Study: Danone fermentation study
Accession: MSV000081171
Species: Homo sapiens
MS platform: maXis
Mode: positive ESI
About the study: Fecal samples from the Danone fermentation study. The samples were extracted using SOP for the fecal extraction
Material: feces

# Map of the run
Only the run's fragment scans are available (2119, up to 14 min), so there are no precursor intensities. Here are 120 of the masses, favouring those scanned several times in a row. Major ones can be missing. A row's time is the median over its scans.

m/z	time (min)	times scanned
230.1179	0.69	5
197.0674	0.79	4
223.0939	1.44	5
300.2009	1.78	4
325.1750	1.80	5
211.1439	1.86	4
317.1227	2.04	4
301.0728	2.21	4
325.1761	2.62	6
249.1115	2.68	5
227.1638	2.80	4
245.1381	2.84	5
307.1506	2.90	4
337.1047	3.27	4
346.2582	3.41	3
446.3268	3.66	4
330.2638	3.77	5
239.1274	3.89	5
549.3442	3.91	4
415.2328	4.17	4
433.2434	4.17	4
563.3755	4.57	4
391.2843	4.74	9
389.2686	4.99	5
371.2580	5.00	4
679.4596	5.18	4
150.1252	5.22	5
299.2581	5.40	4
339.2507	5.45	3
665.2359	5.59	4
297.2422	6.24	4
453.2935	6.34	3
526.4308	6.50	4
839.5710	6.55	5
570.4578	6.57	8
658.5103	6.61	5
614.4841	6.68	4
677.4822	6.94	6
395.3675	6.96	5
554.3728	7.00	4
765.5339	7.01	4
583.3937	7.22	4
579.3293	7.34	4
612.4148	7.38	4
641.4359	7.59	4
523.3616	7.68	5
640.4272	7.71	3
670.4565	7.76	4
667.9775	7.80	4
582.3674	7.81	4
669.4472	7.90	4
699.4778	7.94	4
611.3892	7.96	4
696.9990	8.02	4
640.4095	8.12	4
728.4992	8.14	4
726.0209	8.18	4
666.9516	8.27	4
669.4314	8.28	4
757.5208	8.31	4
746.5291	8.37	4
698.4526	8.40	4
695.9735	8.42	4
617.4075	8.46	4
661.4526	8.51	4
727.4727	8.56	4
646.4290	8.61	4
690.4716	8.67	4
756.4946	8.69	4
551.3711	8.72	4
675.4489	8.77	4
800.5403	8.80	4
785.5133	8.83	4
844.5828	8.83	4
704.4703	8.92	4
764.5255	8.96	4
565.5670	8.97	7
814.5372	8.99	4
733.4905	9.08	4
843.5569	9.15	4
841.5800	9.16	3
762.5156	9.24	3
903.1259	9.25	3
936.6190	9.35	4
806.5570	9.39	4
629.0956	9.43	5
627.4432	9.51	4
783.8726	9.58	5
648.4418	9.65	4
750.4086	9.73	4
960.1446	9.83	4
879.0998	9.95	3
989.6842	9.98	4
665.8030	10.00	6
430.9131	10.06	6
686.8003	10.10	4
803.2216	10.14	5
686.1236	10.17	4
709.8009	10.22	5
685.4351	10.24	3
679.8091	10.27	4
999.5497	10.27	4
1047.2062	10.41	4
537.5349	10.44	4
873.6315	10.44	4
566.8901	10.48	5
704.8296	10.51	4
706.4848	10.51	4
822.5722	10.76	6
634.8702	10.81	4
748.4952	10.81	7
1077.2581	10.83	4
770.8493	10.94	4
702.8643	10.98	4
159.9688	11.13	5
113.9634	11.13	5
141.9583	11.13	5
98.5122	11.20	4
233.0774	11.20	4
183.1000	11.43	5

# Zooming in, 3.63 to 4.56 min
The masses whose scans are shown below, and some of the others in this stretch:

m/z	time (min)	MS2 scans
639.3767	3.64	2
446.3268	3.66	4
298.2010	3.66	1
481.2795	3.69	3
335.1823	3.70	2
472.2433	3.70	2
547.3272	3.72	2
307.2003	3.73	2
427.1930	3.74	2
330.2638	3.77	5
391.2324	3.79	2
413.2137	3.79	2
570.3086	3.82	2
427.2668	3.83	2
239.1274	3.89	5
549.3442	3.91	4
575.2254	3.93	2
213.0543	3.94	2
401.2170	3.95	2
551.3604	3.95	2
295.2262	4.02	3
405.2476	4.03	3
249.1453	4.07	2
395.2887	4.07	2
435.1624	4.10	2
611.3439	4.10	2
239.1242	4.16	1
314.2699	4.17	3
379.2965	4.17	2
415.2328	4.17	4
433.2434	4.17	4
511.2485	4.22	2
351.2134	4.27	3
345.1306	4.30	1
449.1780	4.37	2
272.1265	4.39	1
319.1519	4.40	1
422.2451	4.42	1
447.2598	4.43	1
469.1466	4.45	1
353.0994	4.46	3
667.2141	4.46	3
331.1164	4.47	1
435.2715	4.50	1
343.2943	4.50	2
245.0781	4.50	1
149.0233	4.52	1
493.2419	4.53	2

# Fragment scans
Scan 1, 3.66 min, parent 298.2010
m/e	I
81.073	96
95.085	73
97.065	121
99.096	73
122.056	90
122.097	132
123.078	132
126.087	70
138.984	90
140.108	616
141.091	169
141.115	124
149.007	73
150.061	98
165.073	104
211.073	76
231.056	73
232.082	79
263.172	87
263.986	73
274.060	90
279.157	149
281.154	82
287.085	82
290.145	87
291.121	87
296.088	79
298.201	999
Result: Ion C16H28NO4+, likely [M+H]+ of C16H27NO4; structure open.

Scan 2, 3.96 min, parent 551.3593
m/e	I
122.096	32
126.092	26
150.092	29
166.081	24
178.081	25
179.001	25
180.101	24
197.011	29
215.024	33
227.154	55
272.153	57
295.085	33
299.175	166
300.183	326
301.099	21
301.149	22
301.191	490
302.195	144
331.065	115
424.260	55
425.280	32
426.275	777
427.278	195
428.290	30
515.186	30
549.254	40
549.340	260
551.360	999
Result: Best ion formula, uncertain: C32H47N4O4+. Estimated probability 0.50.
Peak formulas, by exact mass:
- 551.360 = precursor
- 426.275 = C25H36N3O3+
- 425.280 = C26H37N2O3+
- 424.260 = C25H34N3O3+
- 301.191 = C18H25N2O2+
- 300.183 = C18H24N2O2+•
- 299.175 = C18H23N2O2+
- 227.154 = C15H19N2+
- 122.096 = C8H12N+

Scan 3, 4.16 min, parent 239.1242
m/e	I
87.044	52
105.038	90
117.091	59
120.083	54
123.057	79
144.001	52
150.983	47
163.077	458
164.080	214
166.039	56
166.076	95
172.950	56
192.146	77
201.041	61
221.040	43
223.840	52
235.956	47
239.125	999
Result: Best ion formula, uncertain: C11H20NaO4+. This ion alone may not settle the call.

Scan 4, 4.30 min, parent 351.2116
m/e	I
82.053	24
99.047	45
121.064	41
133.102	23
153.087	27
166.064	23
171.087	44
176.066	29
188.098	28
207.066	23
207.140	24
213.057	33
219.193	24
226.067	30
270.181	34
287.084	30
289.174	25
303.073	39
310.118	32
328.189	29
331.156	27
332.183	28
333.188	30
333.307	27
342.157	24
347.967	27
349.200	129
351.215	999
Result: Low-mass fragments fit 171.087 C6H11N4O2+, 133.102 C10H13+. Formula: undetermined. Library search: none.

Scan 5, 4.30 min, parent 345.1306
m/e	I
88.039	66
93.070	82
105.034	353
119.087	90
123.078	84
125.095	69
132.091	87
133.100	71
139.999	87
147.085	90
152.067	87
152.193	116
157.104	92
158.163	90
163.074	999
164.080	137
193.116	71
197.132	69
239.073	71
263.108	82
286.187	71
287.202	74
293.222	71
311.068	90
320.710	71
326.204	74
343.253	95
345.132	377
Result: Best ion formula, uncertain: C17H22NaO6+. Estimated probability 0.71.
Peak formulas, by exact mass:
- 345.132 = precursor
- 197.132 = C15H17+
- 163.074 = C10H11O2+
- 133.100 = C10H13+
- 125.095 = C8H13O+
- 123.078 = C6H12NaO+
- 105.034 = C7H5O+
- 93.070 = C7H9+

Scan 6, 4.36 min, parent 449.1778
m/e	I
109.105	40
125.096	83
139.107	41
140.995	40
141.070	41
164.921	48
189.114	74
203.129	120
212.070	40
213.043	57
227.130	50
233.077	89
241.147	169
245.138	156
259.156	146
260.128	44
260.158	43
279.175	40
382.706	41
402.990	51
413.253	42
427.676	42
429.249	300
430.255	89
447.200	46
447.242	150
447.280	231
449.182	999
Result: Low-mass fragments fit 141.070 C11H9+, 125.096 C8H13O+. Formula: undetermined. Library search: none.

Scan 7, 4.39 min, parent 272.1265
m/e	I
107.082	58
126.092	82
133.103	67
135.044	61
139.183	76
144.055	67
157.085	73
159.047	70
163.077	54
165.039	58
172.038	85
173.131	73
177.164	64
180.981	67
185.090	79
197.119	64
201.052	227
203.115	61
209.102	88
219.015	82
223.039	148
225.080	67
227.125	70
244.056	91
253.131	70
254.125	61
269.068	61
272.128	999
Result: The ion is C16H18NO3+. This scan alone may not settle the call.

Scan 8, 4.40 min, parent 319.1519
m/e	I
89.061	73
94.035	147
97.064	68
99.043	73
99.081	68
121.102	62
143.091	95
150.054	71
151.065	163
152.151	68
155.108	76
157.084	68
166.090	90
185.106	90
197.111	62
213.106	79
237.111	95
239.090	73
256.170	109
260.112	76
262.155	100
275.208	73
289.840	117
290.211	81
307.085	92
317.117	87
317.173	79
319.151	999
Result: Best ion formula, uncertain: C16H24NaO5+. This scan alone may not settle the call.

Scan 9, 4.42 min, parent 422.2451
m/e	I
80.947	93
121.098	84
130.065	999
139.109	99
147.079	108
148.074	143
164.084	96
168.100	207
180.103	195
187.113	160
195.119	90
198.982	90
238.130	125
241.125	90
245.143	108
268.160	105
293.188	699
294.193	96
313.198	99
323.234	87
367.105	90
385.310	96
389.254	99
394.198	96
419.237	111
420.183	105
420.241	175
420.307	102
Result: Ion C25H32N3O3+, likely [M+H]+ of C25H31N3O3; structure open. This scan alone may not settle the call. Estimated probability 0.75.
Peak formulas, by exact mass:
- 293.188 = C19H23N3+•
- 238.130 = C12H18N2O3+•
- 147.079 = C8H9N3+•
- 130.065 = C9H8N+

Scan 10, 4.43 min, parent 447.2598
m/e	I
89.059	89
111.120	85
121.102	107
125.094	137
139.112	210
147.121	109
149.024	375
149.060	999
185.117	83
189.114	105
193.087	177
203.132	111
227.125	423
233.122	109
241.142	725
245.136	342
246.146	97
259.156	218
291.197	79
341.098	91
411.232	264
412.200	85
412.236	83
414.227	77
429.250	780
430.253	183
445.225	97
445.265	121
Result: Best ion formula, uncertain: C22H39O9+. This scan alone may not settle the call.

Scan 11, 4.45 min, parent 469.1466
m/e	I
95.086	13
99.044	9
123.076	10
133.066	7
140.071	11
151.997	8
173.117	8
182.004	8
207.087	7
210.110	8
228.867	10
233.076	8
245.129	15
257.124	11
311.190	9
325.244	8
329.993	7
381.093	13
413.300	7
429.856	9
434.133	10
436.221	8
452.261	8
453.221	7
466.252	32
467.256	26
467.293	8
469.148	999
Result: Best ion formula, uncertain: C23H26NaO9+. This scan alone may not settle the call.

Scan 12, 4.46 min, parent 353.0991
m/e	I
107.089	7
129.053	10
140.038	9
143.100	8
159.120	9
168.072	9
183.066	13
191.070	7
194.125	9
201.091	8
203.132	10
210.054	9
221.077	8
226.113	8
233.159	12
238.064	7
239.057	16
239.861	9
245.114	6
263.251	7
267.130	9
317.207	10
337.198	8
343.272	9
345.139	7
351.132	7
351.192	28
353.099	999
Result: Best ion formula, uncertain: C18H18NaO6+. This scan alone may not settle the call.

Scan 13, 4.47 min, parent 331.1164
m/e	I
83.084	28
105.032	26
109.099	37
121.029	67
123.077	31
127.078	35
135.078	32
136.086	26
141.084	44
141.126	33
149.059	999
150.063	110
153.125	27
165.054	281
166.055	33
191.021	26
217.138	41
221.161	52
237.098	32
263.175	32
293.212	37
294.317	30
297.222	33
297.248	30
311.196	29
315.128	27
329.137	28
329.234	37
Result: Ion C18H19O6+, likely [M+H]+ of C18H18O6; structure open. Estimated probability 0.92. Class: Benzene and substituted derivatives. This scan alone may not settle the call.
Chance of each structure for C18H18O6 [M+H]+:
- O=C(OCCOCCOC(=O)c1ccc(O)cc1)c1ccccc1 (in silico): 0.15
- O=C(OCCOCCOC(=O)c1ccccc1O)c1ccccc1 (in silico): 0.06
- something else: 0.79
Peak formulas, by exact mass:
- 165.054 = C9H9O3+
- 149.059 = C9H9O2+

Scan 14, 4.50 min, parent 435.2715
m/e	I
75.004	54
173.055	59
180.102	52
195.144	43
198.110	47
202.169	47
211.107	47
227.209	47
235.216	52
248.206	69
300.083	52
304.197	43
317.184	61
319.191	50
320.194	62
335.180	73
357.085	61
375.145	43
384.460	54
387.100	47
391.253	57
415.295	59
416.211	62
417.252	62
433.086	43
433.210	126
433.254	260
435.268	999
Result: Low-mass fragments fit 173.055 C6H9N2O4+. Formula: undetermined. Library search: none.

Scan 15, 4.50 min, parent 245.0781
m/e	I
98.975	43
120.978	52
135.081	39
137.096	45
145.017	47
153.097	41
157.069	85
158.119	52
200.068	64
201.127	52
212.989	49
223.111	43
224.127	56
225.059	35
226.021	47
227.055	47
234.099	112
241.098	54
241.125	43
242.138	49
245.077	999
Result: Best ion formula, uncertain: C12H14NaO4+. This scan alone may not settle the call.

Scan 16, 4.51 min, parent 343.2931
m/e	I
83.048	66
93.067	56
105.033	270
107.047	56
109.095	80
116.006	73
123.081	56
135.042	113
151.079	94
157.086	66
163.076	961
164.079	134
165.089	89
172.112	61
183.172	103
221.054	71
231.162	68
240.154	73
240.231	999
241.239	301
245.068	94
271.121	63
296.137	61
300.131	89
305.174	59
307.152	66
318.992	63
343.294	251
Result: Low-mass fragments fit 123.081 C8H11O+. Formula: undetermined. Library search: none.

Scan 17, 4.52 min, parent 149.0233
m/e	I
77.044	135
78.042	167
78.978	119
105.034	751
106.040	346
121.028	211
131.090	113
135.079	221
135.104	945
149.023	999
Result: The ion is C8H5O3+. This scan alone may not settle the call.

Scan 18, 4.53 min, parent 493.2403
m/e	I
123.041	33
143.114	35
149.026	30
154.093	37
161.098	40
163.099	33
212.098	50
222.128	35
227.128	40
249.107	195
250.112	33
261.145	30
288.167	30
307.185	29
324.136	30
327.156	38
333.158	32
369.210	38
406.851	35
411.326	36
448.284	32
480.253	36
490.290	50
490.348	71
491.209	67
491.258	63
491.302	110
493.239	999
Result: Best ion formula, uncertain: C24H38NaO9+. This ion alone may not settle the call.

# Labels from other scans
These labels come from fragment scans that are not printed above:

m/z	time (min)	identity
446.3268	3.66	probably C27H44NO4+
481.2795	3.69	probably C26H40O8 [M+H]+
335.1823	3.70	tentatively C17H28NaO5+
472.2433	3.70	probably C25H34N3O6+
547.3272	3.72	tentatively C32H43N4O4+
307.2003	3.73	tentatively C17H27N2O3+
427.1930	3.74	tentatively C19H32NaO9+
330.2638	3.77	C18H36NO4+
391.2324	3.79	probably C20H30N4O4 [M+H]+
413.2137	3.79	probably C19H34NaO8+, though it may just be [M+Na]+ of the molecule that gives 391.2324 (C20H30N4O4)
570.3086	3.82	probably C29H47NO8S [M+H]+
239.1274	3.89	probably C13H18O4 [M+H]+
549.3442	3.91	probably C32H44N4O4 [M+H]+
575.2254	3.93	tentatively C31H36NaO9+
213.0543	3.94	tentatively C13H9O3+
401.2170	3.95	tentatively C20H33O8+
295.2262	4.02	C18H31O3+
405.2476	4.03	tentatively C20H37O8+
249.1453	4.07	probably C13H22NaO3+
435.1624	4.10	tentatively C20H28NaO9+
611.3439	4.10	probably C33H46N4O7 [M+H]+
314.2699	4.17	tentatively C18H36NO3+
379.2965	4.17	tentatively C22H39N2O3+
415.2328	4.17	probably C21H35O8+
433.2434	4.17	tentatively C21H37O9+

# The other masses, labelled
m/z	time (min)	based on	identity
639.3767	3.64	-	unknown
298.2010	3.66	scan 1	probably C16H27NO4 [M+H]+
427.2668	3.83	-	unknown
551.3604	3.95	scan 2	tentatively C32H47N4O4+
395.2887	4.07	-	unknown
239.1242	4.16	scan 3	tentatively C11H20NaO4+
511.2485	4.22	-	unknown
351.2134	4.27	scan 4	unknown
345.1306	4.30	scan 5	tentatively C17H22NaO6+
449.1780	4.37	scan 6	unknown
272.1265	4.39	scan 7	probably C16H18NO3+
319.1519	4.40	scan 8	tentatively C16H24NaO5+
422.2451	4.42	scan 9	probably C25H31N3O3 [M+H]+
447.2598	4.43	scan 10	tentatively C22H39O9+
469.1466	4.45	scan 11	tentatively C23H26NaO9+
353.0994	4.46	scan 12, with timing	probably [M+Na]+ of the molecule that gives 331.1164 (C18H18O6)
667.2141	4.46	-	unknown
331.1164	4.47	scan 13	probably C18H18O6 [M+H]+
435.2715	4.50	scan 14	unknown
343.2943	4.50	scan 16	unknown
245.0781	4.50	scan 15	tentatively C12H14NaO4+
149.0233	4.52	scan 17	probably C8H5O3+
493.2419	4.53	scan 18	tentatively C24H38NaO9+

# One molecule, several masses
- At 4.47 min, 2 masses probably come from one molecule, C18H18O6: 331.1164 [M+H]+ and 353.0994 [M+Na]+.